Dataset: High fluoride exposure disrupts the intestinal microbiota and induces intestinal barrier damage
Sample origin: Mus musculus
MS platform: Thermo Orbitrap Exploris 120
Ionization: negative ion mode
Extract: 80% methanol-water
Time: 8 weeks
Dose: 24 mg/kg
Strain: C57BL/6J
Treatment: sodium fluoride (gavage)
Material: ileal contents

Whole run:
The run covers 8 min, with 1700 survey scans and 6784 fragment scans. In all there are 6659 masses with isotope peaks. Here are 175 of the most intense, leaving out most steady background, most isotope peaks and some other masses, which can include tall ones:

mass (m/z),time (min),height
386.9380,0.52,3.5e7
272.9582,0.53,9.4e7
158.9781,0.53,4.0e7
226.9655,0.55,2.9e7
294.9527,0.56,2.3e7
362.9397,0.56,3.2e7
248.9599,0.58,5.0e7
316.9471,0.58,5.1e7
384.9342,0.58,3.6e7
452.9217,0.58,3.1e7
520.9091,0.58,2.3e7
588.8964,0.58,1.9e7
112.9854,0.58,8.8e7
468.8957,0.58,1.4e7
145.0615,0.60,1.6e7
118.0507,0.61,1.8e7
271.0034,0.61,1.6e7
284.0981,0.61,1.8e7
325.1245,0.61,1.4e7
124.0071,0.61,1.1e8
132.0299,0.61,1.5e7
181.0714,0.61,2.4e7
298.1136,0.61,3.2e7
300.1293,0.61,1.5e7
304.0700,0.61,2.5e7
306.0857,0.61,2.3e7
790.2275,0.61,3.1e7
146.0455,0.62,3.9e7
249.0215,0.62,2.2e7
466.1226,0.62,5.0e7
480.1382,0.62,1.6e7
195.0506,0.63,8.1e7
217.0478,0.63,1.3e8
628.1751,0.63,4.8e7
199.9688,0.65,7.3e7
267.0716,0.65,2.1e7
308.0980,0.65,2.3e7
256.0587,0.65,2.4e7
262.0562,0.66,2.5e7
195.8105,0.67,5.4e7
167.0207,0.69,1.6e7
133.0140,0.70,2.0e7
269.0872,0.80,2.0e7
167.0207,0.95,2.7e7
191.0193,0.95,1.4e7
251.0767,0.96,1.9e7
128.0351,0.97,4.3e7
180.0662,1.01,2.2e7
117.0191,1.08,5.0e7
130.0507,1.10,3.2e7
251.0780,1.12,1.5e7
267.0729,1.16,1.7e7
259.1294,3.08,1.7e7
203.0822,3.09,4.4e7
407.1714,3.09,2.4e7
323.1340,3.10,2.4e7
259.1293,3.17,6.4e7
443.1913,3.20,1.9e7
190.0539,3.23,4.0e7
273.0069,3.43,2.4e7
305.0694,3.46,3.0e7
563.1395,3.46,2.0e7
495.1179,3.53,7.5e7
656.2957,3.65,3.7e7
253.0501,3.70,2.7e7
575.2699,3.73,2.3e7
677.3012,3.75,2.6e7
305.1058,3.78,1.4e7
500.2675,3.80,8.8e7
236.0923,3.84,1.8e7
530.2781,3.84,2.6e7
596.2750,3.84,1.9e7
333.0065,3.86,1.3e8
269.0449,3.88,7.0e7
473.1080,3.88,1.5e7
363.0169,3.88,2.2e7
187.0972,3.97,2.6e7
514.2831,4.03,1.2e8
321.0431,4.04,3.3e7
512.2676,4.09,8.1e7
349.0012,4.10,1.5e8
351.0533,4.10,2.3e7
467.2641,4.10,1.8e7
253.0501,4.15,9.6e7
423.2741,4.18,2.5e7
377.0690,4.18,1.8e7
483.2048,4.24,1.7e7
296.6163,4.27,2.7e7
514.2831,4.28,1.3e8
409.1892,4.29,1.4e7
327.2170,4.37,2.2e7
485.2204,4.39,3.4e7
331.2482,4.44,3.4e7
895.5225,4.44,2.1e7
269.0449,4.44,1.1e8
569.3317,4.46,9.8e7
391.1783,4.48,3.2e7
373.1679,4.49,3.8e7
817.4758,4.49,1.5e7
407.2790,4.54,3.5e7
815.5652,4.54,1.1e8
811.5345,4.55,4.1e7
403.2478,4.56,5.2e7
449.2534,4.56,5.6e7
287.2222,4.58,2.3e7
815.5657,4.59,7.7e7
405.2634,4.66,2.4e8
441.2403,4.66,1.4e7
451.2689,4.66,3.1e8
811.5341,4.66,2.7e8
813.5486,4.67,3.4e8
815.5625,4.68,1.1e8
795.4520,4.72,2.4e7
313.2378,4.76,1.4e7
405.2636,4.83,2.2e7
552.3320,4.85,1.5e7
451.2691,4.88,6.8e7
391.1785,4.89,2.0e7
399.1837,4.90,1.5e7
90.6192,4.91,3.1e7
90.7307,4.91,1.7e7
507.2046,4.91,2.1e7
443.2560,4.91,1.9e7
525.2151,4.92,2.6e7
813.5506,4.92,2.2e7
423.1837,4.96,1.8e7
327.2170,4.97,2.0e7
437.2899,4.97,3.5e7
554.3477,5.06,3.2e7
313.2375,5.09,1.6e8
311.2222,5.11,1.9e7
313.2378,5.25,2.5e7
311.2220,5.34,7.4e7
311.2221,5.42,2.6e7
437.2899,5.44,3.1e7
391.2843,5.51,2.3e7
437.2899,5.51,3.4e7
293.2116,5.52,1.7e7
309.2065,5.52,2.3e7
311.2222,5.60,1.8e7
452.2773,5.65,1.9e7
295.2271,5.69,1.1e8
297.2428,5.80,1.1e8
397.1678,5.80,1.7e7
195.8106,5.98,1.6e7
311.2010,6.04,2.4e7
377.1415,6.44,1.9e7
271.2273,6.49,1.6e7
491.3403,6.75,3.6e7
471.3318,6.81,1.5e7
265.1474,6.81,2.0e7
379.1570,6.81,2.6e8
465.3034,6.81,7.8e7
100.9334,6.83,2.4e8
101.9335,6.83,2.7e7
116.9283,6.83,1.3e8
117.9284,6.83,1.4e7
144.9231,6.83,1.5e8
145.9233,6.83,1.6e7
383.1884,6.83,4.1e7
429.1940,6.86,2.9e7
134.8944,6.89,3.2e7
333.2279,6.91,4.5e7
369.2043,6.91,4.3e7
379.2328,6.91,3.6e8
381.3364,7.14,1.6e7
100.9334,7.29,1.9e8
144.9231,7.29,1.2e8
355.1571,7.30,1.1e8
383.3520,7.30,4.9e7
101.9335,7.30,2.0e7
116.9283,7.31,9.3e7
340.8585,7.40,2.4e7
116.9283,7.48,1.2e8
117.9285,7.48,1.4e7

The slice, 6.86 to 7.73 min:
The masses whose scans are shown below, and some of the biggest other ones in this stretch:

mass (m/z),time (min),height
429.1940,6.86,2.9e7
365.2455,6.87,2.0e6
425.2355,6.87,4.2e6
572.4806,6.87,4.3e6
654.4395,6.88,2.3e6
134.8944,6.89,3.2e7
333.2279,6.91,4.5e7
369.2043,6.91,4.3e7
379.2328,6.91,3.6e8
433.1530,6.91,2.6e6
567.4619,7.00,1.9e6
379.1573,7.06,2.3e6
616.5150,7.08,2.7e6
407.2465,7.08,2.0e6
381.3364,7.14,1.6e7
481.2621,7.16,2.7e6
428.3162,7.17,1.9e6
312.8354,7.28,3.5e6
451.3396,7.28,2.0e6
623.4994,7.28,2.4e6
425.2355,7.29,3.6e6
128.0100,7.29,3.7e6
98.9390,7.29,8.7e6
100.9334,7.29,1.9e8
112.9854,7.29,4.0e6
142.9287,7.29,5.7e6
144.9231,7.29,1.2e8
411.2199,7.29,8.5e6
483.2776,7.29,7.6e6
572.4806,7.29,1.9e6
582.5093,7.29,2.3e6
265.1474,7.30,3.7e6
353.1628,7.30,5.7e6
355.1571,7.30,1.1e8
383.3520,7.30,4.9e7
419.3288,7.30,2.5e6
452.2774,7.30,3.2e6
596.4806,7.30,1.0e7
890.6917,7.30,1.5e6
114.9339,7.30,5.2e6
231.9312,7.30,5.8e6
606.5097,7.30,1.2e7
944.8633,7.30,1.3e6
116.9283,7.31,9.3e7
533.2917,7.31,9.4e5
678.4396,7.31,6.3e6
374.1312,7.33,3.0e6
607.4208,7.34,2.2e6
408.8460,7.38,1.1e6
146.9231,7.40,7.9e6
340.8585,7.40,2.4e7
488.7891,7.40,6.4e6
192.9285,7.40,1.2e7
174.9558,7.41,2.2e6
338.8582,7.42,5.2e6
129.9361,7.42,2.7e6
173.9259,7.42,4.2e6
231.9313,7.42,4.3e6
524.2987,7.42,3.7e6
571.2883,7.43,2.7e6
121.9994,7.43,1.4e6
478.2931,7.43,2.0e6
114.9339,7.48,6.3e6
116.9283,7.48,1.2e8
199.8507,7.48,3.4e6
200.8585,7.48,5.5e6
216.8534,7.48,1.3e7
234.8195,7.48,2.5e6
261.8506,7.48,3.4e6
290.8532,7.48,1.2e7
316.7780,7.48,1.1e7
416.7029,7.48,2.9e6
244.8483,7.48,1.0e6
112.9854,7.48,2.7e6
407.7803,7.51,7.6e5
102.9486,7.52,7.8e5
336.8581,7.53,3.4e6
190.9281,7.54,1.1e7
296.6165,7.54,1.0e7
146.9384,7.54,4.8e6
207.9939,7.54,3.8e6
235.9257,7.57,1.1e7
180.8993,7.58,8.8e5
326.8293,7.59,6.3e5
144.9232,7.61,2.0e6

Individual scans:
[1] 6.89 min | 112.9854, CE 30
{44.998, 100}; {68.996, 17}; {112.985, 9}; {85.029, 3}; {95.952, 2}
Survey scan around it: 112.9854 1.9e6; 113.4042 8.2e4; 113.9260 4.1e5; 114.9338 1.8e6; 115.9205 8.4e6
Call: Tentative composition C2F3O2-. Much of the strong signal is not assigned to this ion.

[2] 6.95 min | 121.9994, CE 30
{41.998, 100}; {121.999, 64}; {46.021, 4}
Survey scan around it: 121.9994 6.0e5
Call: Tentative composition C4N3O2-. A better scan would help confirm this.

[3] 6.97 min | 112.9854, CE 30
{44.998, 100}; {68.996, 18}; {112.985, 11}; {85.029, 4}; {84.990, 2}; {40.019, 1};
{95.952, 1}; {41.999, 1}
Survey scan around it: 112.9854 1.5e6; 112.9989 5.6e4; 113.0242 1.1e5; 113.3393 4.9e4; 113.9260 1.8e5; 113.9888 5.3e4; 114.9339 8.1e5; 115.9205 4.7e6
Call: Tentative composition C2F3O2-. Much of the strong signal is not assigned to this ion.

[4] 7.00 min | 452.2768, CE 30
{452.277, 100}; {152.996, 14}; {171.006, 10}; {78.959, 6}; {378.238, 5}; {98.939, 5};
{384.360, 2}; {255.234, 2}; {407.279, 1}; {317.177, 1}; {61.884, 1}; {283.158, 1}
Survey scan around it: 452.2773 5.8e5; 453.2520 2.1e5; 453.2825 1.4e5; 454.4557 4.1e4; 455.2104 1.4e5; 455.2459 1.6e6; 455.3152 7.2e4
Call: The ion is C21H43NO7P-. (p = 1.00). Class: Glycerophospholipids.
Peak assignments:
- 78.959: O3P-
- 152.996: C3H6O5P-
- 171.006: C3H8O6P-
- 452.277: precursor

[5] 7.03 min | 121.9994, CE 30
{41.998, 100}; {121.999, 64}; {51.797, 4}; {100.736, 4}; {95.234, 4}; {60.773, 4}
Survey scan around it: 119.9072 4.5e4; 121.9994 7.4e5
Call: Tentative composition C4N3O2-. A better scan would help confirm this.

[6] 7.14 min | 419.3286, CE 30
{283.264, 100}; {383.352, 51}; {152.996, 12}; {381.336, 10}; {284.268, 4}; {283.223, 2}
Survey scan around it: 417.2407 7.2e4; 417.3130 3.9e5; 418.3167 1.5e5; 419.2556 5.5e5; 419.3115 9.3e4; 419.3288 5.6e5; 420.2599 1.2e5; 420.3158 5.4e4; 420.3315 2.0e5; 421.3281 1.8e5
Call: The ion is C24H48ClO3-. Another ion of the same compound would help confirm this. (p = 0.95).
Peak assignments:
- 283.264: C18H35O2-
- 383.352: C24H47O3-

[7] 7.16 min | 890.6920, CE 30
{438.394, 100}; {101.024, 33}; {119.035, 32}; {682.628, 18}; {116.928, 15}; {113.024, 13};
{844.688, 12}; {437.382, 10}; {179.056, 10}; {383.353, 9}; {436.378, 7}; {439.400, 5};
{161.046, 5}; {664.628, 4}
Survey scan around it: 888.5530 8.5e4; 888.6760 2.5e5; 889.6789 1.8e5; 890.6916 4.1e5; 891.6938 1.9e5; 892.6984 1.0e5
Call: The ion is C49H96NO12-. (p = 0.99).
Peak assignments:
- 101.024: C4H5O3-
- 113.024: C5H5O3-
- 119.035: C4H7O4-
- 161.046: C6H9O5-
- 179.056: C6H11O6-
- 383.353: C24H47O3-
- 436.378: C27H50NO3-
- 438.394: C27H52NO3-
- 844.688: C48H94NO10-

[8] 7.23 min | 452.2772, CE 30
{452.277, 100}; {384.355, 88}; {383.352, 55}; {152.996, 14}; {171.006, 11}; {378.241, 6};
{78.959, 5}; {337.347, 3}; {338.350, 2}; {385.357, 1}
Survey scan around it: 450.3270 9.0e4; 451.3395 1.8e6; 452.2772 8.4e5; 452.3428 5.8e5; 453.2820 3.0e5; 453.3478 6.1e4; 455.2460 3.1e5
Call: Tentative composition C21H43NO7P-. Much of the strong signal is not assigned to this ion.

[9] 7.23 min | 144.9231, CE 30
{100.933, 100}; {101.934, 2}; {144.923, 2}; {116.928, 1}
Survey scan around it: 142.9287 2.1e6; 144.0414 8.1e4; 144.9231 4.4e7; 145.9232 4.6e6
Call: Likely inorganic or metal-containing ion. A better scan would help confirm this. (p = 0.78)

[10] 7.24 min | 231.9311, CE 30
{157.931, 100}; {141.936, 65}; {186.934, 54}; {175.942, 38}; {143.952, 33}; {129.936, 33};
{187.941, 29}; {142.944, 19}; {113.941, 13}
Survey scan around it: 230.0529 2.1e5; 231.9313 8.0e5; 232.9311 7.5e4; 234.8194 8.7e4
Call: Likely inorganic or metal-containing ion. (p = 0.80)

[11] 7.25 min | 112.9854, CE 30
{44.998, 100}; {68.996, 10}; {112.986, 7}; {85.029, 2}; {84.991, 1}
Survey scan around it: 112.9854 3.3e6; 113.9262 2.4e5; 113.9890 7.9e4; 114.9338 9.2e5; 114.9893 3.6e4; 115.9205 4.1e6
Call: Tentative composition C2F3O2-. Much of the strong signal is not assigned to this ion.

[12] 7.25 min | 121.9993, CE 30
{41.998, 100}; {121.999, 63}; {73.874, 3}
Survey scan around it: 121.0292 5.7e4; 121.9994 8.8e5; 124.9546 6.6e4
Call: Tentative composition C4N3O2-. A better scan would help confirm this.

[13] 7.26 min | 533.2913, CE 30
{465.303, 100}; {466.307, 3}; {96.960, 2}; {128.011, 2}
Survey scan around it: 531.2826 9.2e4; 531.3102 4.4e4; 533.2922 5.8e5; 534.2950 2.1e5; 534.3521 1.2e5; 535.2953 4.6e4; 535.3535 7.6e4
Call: Tentatively cholesterol sulfate, CC(C)CCCC(C)C1CCC2C3CC=C4CC(OS(=O)(=O)O)CCC4(C)C3CCC12C or a related isomer (C27H46O4S, [M-H+HCOONa]-). Another ion of the same compound would help confirm this. (p = 0.60).
Peak assignments:
- 465.303: C27H45O4S-

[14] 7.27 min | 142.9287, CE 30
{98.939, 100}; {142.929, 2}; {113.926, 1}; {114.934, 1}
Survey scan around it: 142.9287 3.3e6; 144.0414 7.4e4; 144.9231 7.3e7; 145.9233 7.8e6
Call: Likely inorganic or metal-containing ion. A better scan would help confirm this. (p = 0.78)

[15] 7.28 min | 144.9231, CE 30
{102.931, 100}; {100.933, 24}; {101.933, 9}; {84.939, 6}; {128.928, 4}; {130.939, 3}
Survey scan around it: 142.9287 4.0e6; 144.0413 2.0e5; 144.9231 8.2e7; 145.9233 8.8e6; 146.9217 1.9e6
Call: Likely inorganic or metal-containing ion. (p = 0.80)

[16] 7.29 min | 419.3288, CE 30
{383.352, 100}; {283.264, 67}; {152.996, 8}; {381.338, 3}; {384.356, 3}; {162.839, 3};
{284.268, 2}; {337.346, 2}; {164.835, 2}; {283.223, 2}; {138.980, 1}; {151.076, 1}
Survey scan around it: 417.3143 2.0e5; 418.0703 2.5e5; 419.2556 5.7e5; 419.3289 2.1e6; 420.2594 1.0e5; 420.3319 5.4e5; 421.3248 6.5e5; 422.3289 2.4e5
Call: A weak lead: FA 24:0;O, C24H48O3, [M+Cl]-. Another ion of the same compound would help confirm this. (p = 0.60).
Peak assignments:
- 283.264: C18H35O2-
- 383.352: C24H47O3-

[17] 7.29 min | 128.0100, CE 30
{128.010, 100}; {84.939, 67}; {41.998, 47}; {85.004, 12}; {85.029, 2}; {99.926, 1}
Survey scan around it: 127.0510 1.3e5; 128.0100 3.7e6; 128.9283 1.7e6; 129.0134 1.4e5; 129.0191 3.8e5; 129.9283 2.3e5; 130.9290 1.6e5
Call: The ion is C3H2N3O3-.

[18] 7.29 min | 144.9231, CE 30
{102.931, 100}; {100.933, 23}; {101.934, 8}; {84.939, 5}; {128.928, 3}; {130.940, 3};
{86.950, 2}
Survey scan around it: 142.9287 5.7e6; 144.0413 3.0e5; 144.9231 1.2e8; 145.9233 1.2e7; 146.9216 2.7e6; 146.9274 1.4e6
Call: Likely inorganic or metal-containing ion. (p = 0.80)

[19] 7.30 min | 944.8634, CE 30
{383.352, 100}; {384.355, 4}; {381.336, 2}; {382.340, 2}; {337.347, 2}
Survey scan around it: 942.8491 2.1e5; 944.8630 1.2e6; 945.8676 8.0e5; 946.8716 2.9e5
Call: Tentative composition C60H114NO6-. (p = 0.53).
Peak assignments:
- 383.352: C24H47O3-

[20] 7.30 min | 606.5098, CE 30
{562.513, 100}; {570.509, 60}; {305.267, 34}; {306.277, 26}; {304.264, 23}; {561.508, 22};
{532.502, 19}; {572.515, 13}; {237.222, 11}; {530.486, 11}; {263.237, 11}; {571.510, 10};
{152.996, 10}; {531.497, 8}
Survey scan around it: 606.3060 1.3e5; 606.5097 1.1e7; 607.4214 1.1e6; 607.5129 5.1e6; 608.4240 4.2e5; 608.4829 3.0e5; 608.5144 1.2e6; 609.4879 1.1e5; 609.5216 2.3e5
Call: Tentative composition C37H68NO5-.

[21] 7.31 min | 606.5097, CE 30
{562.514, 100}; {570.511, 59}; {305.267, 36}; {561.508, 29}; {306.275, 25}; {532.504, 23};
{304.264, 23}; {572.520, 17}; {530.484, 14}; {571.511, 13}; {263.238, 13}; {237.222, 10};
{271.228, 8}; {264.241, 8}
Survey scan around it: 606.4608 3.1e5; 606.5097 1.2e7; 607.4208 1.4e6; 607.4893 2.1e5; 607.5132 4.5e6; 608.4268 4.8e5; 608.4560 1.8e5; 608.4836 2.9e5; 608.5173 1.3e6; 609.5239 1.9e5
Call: Tentative composition C37H68NO5-.

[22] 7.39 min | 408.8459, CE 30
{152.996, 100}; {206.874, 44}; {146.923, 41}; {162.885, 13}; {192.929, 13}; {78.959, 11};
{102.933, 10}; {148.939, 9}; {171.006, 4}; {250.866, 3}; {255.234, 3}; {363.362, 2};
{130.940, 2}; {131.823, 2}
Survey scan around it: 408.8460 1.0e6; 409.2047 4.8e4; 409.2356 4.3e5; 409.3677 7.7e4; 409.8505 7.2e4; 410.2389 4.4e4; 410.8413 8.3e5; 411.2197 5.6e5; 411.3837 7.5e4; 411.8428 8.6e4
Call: Likely inorganic or metal-containing ion. (p = 0.80)

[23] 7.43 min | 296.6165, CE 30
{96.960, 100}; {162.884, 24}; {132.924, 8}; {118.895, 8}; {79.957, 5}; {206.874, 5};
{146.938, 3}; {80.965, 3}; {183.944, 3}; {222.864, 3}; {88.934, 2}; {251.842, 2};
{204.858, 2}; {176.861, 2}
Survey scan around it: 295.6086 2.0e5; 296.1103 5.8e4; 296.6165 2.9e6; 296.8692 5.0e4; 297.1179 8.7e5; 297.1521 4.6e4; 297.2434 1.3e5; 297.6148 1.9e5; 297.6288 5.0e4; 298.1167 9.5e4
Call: Likely multiply charged ion. Another ion of the same compound would help confirm this. (p = 0.90)

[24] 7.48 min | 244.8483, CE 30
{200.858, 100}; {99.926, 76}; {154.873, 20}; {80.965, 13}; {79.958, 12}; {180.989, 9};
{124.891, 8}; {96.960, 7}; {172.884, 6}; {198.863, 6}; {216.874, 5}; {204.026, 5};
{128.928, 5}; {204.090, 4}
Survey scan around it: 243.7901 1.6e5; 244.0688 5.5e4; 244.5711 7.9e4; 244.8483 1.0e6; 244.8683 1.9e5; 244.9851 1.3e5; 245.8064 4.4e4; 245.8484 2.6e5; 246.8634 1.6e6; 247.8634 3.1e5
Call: Likely inorganic or metal-containing ion. (p = 0.80)

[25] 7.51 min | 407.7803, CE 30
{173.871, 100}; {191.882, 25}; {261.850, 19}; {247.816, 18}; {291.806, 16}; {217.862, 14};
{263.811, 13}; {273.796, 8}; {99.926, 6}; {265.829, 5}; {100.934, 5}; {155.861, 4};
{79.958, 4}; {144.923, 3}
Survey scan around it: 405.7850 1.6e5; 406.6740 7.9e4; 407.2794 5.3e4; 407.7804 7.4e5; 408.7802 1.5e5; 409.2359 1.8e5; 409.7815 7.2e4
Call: Likely inorganic or metal-containing ion. (p = 0.65)

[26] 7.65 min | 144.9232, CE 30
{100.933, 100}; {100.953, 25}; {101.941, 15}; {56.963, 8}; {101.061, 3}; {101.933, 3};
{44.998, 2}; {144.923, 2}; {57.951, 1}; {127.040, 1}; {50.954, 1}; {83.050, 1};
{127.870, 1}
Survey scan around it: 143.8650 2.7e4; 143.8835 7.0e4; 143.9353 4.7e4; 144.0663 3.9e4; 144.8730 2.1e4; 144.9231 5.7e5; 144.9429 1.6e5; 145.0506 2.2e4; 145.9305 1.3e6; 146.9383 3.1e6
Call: Likely inorganic or metal-containing ion. (p = 0.80)

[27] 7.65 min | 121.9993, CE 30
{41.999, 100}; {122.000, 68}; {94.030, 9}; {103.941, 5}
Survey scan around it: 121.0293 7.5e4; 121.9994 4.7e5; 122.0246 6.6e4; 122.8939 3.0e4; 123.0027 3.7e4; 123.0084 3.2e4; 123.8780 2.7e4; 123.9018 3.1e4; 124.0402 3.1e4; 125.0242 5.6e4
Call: Tentative composition C4N3O2-. A better scan would help confirm this.

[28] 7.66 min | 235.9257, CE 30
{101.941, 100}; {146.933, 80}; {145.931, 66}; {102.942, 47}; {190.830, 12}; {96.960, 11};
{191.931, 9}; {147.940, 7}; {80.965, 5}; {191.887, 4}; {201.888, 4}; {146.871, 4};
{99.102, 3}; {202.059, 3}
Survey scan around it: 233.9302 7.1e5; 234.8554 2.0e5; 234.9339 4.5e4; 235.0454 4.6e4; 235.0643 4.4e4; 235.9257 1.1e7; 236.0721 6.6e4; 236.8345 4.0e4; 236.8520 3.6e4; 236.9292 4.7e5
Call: Likely inorganic or metal-containing ion. (p = 0.80)

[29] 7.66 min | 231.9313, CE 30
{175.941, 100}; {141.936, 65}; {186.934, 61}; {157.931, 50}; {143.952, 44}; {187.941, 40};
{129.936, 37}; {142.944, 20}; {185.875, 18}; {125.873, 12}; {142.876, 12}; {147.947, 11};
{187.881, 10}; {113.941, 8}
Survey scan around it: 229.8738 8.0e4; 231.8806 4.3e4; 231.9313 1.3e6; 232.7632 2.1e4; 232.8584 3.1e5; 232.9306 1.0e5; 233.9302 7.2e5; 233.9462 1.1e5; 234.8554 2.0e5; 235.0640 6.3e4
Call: Likely inorganic or metal-containing ion. (p = 0.80)

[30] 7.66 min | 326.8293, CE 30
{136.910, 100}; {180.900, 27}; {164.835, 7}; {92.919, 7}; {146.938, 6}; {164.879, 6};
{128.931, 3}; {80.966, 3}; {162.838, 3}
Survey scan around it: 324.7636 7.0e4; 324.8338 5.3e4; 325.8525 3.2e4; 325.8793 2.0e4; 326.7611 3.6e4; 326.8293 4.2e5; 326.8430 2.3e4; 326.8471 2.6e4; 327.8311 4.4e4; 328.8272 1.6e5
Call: Likely inorganic or metal-containing ion. (p = 0.80)

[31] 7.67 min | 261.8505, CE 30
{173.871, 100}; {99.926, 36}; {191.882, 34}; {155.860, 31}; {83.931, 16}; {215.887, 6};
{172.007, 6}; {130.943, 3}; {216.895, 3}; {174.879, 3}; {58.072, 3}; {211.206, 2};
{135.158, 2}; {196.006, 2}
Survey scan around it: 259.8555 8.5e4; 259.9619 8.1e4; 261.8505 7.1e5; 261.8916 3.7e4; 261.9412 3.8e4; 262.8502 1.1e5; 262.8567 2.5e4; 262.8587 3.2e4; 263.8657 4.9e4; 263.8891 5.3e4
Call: Likely inorganic or metal-containing ion. (p = 0.80)

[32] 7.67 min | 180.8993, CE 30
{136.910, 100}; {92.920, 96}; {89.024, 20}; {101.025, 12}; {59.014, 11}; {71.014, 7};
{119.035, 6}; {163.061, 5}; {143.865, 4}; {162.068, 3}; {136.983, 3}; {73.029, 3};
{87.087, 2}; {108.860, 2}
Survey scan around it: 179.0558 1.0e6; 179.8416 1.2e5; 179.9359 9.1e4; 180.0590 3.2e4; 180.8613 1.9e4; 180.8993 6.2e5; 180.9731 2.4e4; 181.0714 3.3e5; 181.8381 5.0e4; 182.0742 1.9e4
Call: Likely inorganic or metal-containing ion. (p = 0.80)

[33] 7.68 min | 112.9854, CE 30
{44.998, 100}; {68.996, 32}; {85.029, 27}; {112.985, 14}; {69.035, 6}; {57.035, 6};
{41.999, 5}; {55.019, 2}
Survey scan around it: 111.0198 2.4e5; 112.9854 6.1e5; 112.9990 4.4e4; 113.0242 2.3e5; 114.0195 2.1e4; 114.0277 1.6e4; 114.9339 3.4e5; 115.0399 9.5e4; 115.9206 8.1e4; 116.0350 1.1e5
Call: The ion is C2F3O2-. Much of the strong signal is not assigned to this ion.

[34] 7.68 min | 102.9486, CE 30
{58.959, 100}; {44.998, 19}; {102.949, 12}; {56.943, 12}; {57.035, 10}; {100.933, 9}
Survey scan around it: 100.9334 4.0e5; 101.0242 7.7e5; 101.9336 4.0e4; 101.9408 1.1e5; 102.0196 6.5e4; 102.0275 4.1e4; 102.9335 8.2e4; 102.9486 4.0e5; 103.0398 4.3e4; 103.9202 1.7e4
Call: Likely inorganic or metal-containing ion. (p = 0.65)

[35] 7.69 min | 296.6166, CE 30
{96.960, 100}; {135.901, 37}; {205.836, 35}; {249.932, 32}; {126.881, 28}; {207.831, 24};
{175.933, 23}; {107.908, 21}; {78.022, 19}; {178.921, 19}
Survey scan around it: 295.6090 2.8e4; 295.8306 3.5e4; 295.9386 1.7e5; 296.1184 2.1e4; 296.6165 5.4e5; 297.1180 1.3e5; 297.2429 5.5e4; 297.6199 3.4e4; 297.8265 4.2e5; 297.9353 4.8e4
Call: Likely inorganic or metal-containing ion. (p = 0.80)

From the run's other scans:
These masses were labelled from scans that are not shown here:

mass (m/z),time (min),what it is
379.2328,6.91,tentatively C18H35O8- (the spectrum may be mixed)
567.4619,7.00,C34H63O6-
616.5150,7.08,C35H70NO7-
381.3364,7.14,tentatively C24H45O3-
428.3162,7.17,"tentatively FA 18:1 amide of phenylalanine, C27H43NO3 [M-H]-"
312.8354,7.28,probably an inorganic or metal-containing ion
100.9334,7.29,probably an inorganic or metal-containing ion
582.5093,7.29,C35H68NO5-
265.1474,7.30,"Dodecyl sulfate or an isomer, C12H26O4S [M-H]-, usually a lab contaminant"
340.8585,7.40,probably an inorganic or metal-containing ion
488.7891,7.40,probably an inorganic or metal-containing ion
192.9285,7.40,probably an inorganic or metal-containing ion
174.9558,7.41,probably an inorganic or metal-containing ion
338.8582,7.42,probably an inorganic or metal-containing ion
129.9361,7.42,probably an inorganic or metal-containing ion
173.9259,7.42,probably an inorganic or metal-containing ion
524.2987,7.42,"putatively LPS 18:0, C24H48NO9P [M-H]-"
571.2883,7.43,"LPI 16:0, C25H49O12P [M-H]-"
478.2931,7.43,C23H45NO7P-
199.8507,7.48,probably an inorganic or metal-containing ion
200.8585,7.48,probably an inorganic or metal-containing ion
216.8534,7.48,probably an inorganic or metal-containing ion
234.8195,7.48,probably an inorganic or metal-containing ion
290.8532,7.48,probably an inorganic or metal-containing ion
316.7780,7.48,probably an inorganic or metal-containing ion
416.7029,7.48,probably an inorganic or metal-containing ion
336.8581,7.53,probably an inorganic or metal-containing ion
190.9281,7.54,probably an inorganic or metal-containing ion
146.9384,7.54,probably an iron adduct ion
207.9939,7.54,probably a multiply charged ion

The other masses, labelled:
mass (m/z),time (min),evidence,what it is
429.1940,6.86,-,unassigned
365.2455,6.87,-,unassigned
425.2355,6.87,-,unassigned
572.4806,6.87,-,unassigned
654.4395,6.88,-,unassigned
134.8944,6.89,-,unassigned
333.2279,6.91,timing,probably [M-H]- of the molecule that gives 379.2328 (tentatively C17H34O6)
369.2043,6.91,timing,probably [M+Cl]- of the molecule that gives 379.2328 (tentatively C17H34O6)
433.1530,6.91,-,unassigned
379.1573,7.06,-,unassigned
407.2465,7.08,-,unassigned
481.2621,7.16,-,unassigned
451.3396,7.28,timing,probably [M-H+HCOONa]- of the molecule that gives 419.3288 (tentatively FA 24:0;O)
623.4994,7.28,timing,probably [M+NO3]- of the molecule that gives 606.5097 (tentatively C36H67NO3)
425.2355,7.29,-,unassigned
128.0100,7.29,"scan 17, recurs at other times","probably C3H2N3O3- (perhaps background, or a peak's tail)"
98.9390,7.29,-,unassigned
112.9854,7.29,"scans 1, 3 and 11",tentatively C2F3O2- (the spectrum may be mixed)
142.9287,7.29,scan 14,probably an inorganic or metal-containing ion
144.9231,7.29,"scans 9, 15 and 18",probably an inorganic or metal-containing ion
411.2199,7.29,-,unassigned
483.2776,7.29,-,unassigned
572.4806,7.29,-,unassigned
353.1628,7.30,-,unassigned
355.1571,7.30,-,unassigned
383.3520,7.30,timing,probably [M-H]- of the molecule that gives 419.3288 (tentatively FA 24:0;O)
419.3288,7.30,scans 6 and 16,"tentatively FA 24:0;O, C24H48O3 [M+Cl]-"
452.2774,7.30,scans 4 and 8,C21H43NO7P-
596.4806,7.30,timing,probably [M+Cl]- of the molecule that gives 606.5097 (tentatively C36H67NO3)
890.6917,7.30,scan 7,C49H96NO12-
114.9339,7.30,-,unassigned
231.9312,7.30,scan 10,probably an inorganic or metal-containing ion
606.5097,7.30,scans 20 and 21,"tentatively C37H68NO5-, which with 596.4806 and 623.4994 fits [M+HCOO]- of C36H67NO3"
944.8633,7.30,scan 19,tentatively C60H114NO6-
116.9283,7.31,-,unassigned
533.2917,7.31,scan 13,"tentatively cholesterol sulfate or an isomer, C27H46O4S [M-H+HCOONa]-"
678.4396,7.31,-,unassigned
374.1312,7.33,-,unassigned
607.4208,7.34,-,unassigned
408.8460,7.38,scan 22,probably an inorganic or metal-containing ion
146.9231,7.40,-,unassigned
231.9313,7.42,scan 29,probably an inorganic or metal-containing ion
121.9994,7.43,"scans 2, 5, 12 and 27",tentatively C4N3O2-
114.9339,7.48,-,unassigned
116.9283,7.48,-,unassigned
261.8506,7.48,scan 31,probably an inorganic or metal-containing ion
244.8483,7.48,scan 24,probably an inorganic or metal-containing ion
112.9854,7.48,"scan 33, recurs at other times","probably C2F3O2- (the spectrum may be mixed) (perhaps background, or a peak's tail)"
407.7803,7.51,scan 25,probably an inorganic or metal-containing ion
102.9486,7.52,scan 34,probably an inorganic or metal-containing ion
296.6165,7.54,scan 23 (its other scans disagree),probably a multiply charged ion
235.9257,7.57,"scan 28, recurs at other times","probably an inorganic or metal-containing ion (perhaps background, or a peak's tail)"
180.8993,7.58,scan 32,probably an inorganic or metal-containing ion
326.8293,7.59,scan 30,probably an inorganic or metal-containing ion
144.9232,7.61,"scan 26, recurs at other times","probably an inorganic or metal-containing ion (perhaps background, or a peak's tail)"

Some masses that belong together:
- At 6.91 min, 3 masses probably come from one molecule, C17H34O6: 379.2328 [M+HCOO]-, 333.2279 [M-H]- and 369.2043 [M+Cl]-.
- At 7.30 min, 3 masses probably come from one molecule, tentatively FA 24:0;O (C24H48O3): 419.3288 [M+Cl]-, 383.3520 [M-H]- and 451.3396 [M-H+HCOONa]-.
- At 7.30 min, 3 masses probably come from one molecule, C36H67NO3: 606.5097 [M+HCOO]-, 596.4806 [M+Cl]- and 623.4994 [M+NO3]-.